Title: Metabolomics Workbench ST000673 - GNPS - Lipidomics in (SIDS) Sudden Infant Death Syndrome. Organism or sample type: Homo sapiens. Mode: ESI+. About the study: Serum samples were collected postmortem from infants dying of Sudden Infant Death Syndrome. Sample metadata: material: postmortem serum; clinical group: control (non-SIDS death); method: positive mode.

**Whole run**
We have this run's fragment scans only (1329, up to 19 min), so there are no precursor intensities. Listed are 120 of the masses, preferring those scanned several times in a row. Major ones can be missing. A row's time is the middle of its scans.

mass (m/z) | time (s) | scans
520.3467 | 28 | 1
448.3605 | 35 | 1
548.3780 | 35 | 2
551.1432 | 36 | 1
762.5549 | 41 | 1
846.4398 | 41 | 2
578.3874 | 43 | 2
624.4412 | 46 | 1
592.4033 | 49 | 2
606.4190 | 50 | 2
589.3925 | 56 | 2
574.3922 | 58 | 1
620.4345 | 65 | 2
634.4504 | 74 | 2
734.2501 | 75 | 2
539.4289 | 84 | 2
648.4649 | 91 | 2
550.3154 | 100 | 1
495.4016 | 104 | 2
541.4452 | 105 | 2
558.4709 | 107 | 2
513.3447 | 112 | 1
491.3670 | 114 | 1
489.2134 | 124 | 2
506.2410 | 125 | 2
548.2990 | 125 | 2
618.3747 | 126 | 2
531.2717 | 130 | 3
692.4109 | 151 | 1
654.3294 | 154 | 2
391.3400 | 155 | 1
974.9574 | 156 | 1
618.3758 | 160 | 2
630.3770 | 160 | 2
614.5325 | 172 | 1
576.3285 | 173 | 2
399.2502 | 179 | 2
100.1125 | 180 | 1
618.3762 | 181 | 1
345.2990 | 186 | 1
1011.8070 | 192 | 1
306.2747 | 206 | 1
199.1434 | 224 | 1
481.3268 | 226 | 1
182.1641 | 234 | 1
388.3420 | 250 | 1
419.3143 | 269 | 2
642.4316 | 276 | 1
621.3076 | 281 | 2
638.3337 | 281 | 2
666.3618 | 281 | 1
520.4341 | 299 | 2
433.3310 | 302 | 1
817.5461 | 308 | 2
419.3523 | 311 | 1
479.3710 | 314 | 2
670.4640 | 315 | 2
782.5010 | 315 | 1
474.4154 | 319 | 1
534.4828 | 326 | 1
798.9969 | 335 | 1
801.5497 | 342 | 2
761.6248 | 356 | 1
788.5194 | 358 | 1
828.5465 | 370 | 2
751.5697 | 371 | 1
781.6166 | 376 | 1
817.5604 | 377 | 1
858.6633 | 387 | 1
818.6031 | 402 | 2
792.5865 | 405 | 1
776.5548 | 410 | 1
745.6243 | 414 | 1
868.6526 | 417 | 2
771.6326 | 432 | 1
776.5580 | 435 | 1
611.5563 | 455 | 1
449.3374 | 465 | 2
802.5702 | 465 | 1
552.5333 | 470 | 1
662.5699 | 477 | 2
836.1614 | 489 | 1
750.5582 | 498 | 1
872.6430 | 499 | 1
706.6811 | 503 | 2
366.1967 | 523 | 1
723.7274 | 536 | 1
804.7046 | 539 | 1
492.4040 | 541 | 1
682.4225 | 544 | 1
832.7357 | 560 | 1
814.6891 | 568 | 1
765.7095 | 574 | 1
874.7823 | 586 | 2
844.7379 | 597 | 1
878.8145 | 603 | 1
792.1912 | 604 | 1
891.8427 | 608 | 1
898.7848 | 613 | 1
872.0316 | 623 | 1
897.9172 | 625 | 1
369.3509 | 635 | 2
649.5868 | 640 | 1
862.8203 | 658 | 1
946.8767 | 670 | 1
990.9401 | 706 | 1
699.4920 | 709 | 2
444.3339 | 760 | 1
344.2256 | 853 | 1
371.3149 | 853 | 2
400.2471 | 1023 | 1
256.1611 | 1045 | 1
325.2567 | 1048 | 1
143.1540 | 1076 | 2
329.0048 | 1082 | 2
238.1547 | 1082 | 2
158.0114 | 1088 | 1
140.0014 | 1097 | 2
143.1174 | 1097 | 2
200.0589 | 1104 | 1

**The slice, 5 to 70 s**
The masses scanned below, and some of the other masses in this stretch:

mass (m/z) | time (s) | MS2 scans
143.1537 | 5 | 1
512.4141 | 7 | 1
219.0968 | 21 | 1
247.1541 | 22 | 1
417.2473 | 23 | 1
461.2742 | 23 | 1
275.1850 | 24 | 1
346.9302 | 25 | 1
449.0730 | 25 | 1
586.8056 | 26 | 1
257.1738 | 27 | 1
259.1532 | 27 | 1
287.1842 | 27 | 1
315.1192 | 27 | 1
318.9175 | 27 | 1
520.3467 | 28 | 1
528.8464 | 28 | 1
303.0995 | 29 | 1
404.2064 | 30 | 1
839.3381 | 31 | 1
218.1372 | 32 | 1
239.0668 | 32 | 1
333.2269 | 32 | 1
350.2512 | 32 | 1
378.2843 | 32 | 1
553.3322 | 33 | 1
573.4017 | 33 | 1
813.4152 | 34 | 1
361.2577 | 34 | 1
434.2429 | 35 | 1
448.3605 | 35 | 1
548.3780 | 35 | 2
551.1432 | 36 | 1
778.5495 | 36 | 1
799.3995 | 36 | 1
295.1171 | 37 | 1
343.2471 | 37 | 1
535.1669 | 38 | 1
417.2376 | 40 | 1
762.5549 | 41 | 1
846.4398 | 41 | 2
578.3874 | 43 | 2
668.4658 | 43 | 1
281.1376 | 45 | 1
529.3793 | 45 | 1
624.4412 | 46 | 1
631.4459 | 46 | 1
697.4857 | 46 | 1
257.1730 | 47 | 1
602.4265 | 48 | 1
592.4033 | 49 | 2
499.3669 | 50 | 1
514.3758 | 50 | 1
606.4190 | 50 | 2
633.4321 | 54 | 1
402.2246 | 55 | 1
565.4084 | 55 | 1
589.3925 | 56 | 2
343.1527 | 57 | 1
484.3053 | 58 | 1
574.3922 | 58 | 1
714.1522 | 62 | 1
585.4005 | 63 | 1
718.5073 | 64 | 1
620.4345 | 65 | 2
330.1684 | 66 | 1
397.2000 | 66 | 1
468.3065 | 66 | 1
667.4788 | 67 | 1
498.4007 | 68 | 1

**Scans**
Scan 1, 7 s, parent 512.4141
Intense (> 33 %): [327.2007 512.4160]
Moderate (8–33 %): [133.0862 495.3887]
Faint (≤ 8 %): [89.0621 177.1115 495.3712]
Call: Ion C26H58NO8+, likely [M+NH4]+ of C26H54O8; structure open. Class: Organooxygen compounds.
Annotated peaks: 133.0862 C6H13O3+; 177.1115 C8H17O4+; 327.2007 C14H31O8+ (C12H27N lost); 495.3887 C26H55O8+ (NH3 lost); 512.4160 C26H58NO8+ precursor
Candidates for C26H54O8 [M+NH4]+, with the chance of each: Dodecylheptaglycol, CCCCCCCCCCCCOCCOCCOCCOCCOCCOCCOCCO: 0.14; CCCCCCCCCCC(C)OCCOCCOCCOCCOCCOCCOCCO (in silico): 0.07; CCCCCCCC(CCCC)OCCOCCOCCOCCOCCOCCOCCO: 0.06; other: 0.73

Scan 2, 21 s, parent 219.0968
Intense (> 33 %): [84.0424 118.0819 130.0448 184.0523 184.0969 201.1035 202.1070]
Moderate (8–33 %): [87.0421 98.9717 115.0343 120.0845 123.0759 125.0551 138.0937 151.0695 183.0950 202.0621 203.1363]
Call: No formula scored well. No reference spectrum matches.

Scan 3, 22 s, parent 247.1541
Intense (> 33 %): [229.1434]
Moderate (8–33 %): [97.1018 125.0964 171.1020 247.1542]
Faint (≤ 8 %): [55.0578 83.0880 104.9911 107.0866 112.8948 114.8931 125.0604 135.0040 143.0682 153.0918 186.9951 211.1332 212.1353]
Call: Ion C12H23O5+, likely [M+H]+ of C12H22O5; structure open.
Annotated peaks: 97.1018 C7H13+ (C5H10O5 lost); 125.0964 C8H13O+ (C4H10O4 lost); 171.1020 C9H15O3+ (C3H8O2 lost); 229.1434 C12H21O4+ (H2O lost); 247.1542 C12H23O5+ precursor
Candidates for C12H22O5 [M+H]+, with the chance of each: 9-(3-hydroxypropoxy)-9-oxononanoic acid, O=C(O)CCCCCCCC(=O)OCCCO: 0.40; 9-(2-hydroxypropoxy)-9-oxononanoic acid, CC(O)COC(=O)CCCCCCCC(=O)O: 0.10; 9-(2-methoxyethoxy)-9-oxononanoic acid, COCCOC(=O)CCCCCCCC(=O)O: 0.03; other: 0.47

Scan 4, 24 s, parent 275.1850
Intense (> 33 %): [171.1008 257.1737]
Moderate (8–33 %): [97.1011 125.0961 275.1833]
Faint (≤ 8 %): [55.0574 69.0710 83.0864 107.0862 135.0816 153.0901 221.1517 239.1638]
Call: Ion C14H27O5+, likely [M+H]+ of C14H26O5; structure open.
Annotated peaks: 97.1011 C7H13+ (C7H14O5 lost); 125.0961 C8H13O+ (C6H14O4 lost); 171.1008 C9H15O3+ (C5H12O2 lost); 239.1638 C14H23O3+ (2 H2O lost); 257.1737 C14H25O4+ (H2O lost); 275.1833 C14H27O5+ precursor
Candidates for C14H26O5 [M+H]+, with the chance of each: neopentyl glycol azelate, CC(C)(CO)COC(=O)CCCCCCCC(=O)O: 0.45; 9-(5-hydroxypentoxy)-9-oxononanoic acid, O=C(O)CCCCCCCC(=O)OCCCCCO: 0.12; other: 0.43

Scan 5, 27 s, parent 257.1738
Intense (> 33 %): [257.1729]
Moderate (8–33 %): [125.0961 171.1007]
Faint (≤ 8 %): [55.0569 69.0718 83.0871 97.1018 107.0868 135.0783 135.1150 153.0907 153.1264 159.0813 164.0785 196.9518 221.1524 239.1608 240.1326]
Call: Elutes with scan 4, and the two masses fit one molecule, C14H26O5, as [M+H]+ there and [M+H-H2O]+ here. That would make the ion C14H25O4+.
Annotated peaks: 97.1018 C7H13+ (C7H12O4 lost); 125.0961 C8H13O+ (C6H12O3 lost); 153.0907 C9H13O2+ (C5H12O2 lost); 153.1264 C10H17O+ (C4H8O3 lost); 171.1007 C9H15O3+ (C5H10O lost); 221.1524 C14H21O2+ (2 H2O lost); 257.1729 C14H25O4+ precursor
Candidates for C14H24O4 [M+H]+, with the chance of each: 3,3-dimethyl-1,5-dioxacyclotetradecane-6,14-dione, CC1(C)COC(=O)CCCCCCCC(=O)OC1: 0.26; 1,7-dioxacyclohexadecane-8,16-dione, O=C1CCCCCCCC(=O)OCCCCCO1: 0.13; other: 0.61

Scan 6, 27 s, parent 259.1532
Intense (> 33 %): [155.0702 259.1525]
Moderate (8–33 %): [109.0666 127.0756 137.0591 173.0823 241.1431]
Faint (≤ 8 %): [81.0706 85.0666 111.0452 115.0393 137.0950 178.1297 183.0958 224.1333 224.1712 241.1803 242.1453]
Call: Best ion formula, uncertain: C13H23O5+. This spectrum alone may not be enough to confirm it.
Annotated peaks: 81.0706 C6H9+ (C7H14O5 lost); 115.0393 C5H7O3+ (C8H16O2 lost); 127.0756 C7H11O2+ (C6H12O3 lost); 137.0591 C8H9O2+; 137.0950 C9H13O+ (C4H10O4 lost); 155.0702 C8H11O3+ (C5H12O2 lost); 241.1431 C13H21O4+ (H2O lost); 259.1525 C13H23O5+ precursor

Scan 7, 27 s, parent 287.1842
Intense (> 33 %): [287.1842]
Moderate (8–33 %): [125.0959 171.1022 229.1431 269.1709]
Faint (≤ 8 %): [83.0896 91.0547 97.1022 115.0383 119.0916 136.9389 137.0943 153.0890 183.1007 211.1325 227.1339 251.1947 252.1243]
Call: Best ion formula, uncertain: C15H27O5+.

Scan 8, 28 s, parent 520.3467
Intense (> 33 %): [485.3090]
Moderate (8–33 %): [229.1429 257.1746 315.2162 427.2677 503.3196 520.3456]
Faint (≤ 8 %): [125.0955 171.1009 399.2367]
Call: Ion C26H50NO9+, likely [M+NH4]+ of C26H46O9; structure open.
Annotated peaks: 171.1009 C9H15O3+; 229.1429 C12H21O4+; 257.1746 C14H25O4+; 315.2162 C17H31O5+; 427.2677 C23H39O7+; 485.3090 C26H45O8+ (H2O + NH3 lost); 503.3196 C26H47O9+ (NH3 lost); 520.3456 C26H50NO9+ precursor
Candidates for C26H46O9 [M+NH4]+, with the chance of each: O=C(O)CCCCCCCC(=O)OCCCCCOC(=O)CCCCCCCC(=O)OCCCO (in silico): 0.15; other: 0.85

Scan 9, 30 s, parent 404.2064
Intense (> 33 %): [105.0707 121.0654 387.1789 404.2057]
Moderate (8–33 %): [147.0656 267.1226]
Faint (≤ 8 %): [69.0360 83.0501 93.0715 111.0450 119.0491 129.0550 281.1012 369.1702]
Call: Ion C22H30NO6+, likely [M+NH4]+ of C22H26O6; structure open.
Annotated peaks: 105.0707 C8H9+; 121.0654 C8H9O+; 129.0550 C6H9O3+; 147.0656 C6H11O4+; 267.1226 C14H19O5+ (C8H11NO lost); 281.1012 C14H17O6+ (C8H13N lost); 369.1702 C22H25O5+ (H2O + NH3 lost); 387.1789 C22H27O6+ (NH3 lost); 404.2057 C22H30NO6+ precursor
Candidates for C22H26O6 [M+NH4]+, with the chance of each: Cc1ccc(C2OC3COC(c4ccc(C)cc4)OC3C(C(O)CO)O2)cc1: 0.47; Cc1cccc(C2OC3COC(c4cccc(C)c4)OC3C(C(O)CO)O2)c1: 0.06; Cc1ccccc1C1OC2COC(c3ccccc3C)OC2C(C(O)CO)O1: 0.05; Cc1ccc(C2OCC(C3OC(c4ccc(C)cc4)OC3C(O)CO)O2)cc1: 0.04; other: 0.38

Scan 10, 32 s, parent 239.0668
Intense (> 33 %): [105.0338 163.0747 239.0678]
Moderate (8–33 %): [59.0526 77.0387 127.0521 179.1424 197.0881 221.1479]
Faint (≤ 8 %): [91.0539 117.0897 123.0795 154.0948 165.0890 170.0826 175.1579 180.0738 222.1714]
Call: By mass alone: 77.0387 C6H5+. Formula candidates: C10H11N2O5+ 0.11. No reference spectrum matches.

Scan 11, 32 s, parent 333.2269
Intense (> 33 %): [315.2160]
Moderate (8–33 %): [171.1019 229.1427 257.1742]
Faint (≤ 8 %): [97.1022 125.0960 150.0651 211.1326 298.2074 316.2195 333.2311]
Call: Ion formula C17H33O6+; adduct and structure open. This ion alone may not settle the call.
Annotated peaks: 125.0960 C8H13O+; 171.1019 C9H15O3+ (C8H18O3 lost); 229.1427 C12H21O4+ (C5H12O2 lost); 257.1742 C14H25O4+ (C3H8O2 lost); 315.2160 C17H31O5+ (H2O lost)

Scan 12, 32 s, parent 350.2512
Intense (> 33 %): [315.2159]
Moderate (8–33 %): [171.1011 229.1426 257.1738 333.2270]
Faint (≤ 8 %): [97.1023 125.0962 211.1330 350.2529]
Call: Ion C17H36NO6+, likely [M+NH4]+ of C17H32O6; structure open.
Annotated peaks: 125.0962 C8H13O+; 171.1011 C9H15O3+; 257.1738 C14H25O4+; 315.2159 C17H31O5+ (H2O + NH3 lost); 333.2270 C17H33O6+ (NH3 lost); 350.2529 C17H36NO6+ precursor

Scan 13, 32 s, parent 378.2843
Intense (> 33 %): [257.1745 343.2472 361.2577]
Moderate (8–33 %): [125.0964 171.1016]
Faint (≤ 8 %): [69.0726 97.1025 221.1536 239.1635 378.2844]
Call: Ion C19H40NO6+, likely [M+NH4]+ of C19H36O6; structure open.
Annotated peaks: 125.0964 C8H13O+; 171.1016 C9H15O3+; 343.2472 C19H35O5+ (H2O + NH3 lost); 361.2577 C19H37O6+ (NH3 lost); 378.2844 C19H40NO6+ precursor
Candidates for C19H36O6 [M+NH4]+, with the chance of each: CC(C)(CO)COC(=O)CCCCCCCC(=O)OCC(C)(C)CO (in silico): 0.19; bis(5-hydroxypentyl) nonanedioate, O=C(CCCCCCCC(=O)OCCCCCO)OCCCCCO: 0.04; other: 0.77

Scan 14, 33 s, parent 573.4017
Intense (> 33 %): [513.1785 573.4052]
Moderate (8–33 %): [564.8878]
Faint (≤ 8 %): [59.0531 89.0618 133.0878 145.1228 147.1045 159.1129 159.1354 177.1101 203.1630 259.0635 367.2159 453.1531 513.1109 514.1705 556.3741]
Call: By mass alone: 159.1129 C7H15N2O2+, 145.1228 C8H17O2+. No formula scored well. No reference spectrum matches.

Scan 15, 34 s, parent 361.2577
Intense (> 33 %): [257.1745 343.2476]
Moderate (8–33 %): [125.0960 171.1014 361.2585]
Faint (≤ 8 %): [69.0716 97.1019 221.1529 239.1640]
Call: Elutes with scan 13, and the two masses fit one molecule, C19H36O6, as [M+NH4]+ there and [M+H]+ here. The ion is then C19H37O6+.
Annotated peaks: 97.1019 C7H13+; 125.0960 C8H13O+; 171.1014 C9H15O3+ (C10H22O3 lost); 257.1745 C14H25O4+ (C5H12O2 lost); 343.2476 C19H35O5+ (H2O lost); 361.2585 C19H37O6+ precursor
Candidates for C19H36O6 [M+H]+, with the chance of each: bis(5-hydroxypentyl) nonanedioate, O=C(CCCCCCCC(=O)OCCCCCO)OCCCCCO: 0.18; other: 0.82

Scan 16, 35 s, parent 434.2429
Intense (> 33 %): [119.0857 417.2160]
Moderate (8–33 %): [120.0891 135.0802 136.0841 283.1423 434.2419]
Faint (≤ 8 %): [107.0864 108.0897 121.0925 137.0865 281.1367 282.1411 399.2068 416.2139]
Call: Formula only (level 4): C26H31N3O3, [M+H]+.
Annotated peaks: 119.0857 C9H11+; 135.0802 C9H11O+; 283.1423 C17H19N2O2+ (C9H13NO lost); 417.2160 C26H29N2O3+ (NH3 lost); 434.2419 C26H32N3O3+ precursor

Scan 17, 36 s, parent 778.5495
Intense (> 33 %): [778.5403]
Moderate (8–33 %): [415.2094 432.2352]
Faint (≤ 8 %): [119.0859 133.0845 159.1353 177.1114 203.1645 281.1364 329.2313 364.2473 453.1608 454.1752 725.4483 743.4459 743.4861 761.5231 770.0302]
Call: Mass differences fit NH3 to 761.5231. By mass alone: 119.0859 C9H11+. No formula scored well. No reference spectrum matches.

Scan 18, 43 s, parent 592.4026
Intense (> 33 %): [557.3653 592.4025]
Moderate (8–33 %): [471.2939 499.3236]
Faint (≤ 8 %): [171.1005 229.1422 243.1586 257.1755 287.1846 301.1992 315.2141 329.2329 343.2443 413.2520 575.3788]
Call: Mass differences fit H2O + NH3 to 557.3653. No formula scored well. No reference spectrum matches.

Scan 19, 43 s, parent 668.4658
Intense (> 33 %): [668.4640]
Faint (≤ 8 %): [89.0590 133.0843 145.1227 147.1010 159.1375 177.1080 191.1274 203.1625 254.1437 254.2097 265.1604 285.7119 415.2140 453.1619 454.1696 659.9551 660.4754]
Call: By mass alone: 145.1227 C8H17O2+, 89.0590 C4H9O2+. No formula scored well. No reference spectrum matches.

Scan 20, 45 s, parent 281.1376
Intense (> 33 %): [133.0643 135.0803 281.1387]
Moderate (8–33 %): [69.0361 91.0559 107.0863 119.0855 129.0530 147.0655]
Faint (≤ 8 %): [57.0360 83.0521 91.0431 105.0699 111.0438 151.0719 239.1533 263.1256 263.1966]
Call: Ion formula C15H21O5+; adduct and structure open.
Annotated peaks: 105.0699 C8H9+ (C7H12O5 lost); 107.0863 C8H11+ (C7H10O5 lost); 111.0438 C6H7O2+ (C9H14O3 lost); 119.0855 C9H11+ (C6H10O5 lost); 133.0643 C9H9O+ (C6H12O4 lost); 135.0803 C9H11O+ (C6H10O4 lost); 147.0655 C6H11O4+ (C9H10O lost); 281.1387 C15H21O5+ precursor

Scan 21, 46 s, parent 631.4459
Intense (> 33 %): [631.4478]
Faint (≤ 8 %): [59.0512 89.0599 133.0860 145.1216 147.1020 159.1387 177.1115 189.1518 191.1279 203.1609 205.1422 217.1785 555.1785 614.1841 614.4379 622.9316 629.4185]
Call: By mass alone: 147.1020 C7H15O3+, 133.0860 C6H13O3+, 89.0599 C4H9O2+. No formula scored well. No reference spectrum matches.

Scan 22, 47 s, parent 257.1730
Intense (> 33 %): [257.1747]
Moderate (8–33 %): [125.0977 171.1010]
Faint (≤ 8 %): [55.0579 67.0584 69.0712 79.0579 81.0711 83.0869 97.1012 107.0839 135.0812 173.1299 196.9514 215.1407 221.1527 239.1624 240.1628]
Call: Ion formula C14H25O4+; adduct and structure open.

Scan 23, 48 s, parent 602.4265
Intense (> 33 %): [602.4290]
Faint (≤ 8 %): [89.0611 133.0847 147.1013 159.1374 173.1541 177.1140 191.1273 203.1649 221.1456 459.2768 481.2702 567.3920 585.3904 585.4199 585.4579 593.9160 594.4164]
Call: Mass differences fit H2O + NH3 to 567.3920. By mass alone: 173.1541 C10H21O2+. No formula scored well. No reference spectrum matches.

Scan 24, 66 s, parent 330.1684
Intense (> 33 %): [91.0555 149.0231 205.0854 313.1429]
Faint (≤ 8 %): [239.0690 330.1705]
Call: Benzyl butyl phthalate, CCCCOC(=O)c1ccccc1C(=O)OCc1ccccc1 or a close isomer (C19H20O4, [M+NH4]+).
Annotated peaks: 149.0231 C8H5O3+ (C11H19NO lost); 205.0854 C12H13O3+ (C7H11NO lost); 313.1429 C19H21O4+ (NH3 lost); 330.1705 C19H24NO4+ precursor

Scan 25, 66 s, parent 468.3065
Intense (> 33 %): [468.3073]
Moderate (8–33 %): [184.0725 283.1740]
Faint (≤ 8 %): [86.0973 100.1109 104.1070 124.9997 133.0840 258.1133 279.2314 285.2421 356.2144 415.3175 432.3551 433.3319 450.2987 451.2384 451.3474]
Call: Lipid: LPC 14:0 (C22H46NO7P, [M+H]+).
Annotated peaks: 86.0973 C5H12N+; 104.1070 C5H14NO+; 124.9997 C2H6O4P+; 184.0725 C5H15NO4P+; 285.2421 C17H33O3+ (C5H14NO4P lost); 450.2987 C22H45NO6P+ (H2O lost); 468.3073 C22H47NO7P+ precursor

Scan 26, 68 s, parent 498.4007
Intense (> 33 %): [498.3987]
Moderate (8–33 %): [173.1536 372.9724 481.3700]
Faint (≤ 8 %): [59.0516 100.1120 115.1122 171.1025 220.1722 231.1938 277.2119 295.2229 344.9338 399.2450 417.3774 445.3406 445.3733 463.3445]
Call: Best ion formula, uncertain: C25H56NO8+. This scan alone may not settle the call.

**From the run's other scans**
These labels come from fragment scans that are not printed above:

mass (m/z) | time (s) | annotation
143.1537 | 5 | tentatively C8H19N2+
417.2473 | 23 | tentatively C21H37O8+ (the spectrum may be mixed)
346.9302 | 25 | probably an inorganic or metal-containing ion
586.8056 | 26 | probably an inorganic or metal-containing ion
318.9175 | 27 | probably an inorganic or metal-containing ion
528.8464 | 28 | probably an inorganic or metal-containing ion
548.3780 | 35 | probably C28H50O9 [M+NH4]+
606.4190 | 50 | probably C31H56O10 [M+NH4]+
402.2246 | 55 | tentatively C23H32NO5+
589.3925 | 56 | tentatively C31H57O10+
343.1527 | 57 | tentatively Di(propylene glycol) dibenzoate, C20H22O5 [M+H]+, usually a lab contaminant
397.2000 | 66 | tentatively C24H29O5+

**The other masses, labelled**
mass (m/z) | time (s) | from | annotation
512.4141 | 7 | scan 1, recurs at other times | probably C26H54O8 [M+NH4]+ (perhaps background, or a peak's tail)
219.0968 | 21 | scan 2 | no label
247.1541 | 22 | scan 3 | probably C12H22O5 [M+H]+
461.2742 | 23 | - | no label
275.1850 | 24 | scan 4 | probably C14H26O5 [M+H]+
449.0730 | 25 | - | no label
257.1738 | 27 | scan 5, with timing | probably [M+H-H2O]+ of the molecule that gives 275.1850 (C14H26O5)
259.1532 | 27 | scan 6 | tentatively C13H23O5+
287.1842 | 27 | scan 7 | tentatively C15H27O5+
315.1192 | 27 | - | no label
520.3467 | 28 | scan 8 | probably C26H46O9 [M+NH4]+
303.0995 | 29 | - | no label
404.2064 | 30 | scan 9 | probably C22H26O6 [M+NH4]+
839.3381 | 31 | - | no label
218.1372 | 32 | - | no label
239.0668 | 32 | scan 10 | no label
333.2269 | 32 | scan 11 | probably C17H33O6+
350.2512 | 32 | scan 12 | probably C17H32O6 [M+NH4]+
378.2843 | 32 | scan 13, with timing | probably [M+NH4]+ of the molecule that gives 361.2577 (C19H36O6)
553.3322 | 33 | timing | probably [M+Na]+ of the molecule that gives 548.3780 (C28H50O9)
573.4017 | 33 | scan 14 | no label
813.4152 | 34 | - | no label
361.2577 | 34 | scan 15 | probably C19H36O6 [M+H]+
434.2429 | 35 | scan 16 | probably C26H31N3O3 [M+H]+
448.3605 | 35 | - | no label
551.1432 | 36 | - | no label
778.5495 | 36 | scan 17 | no label
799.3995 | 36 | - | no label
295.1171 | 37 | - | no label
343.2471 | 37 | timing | probably [M+H-H2O]+ of the molecule that gives 361.2577 (C19H36O6)
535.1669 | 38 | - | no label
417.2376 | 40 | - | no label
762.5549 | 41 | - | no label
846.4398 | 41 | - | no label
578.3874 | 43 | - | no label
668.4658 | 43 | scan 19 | no label
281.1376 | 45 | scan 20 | C15H21O5+
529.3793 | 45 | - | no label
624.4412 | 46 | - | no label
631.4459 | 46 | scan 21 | no label
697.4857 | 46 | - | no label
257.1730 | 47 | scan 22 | probably C14H25O4+
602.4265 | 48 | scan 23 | no label
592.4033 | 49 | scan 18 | no label
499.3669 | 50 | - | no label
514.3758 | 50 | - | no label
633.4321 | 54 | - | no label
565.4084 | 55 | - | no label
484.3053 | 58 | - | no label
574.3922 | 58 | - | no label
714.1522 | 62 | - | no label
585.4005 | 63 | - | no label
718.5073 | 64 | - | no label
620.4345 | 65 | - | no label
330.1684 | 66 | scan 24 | Benzyl butyl phthalate or an isomer, C19H20O4 [M+NH4]+, usually a lab contaminant
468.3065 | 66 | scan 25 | LPC 14:0, C22H46NO7P [M+H]+
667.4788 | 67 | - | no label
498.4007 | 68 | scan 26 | tentatively C25H56NO8+

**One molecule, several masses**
- At 24 s, 2 masses probably come from one molecule, C14H26O5: 275.1850 [M+H]+ and 257.1738 [M+H-H2O]+.
- At 34 s, 3 masses probably come from one molecule, C19H36O6: 361.2577 [M+H]+, 378.2843 [M+NH4]+ and 343.2471 [M+H-H2O]+.
- At 35 s, 2 masses probably come from one molecule, C28H50O9: 548.3780 [M+NH4]+ and 553.3322 [M+Na]+.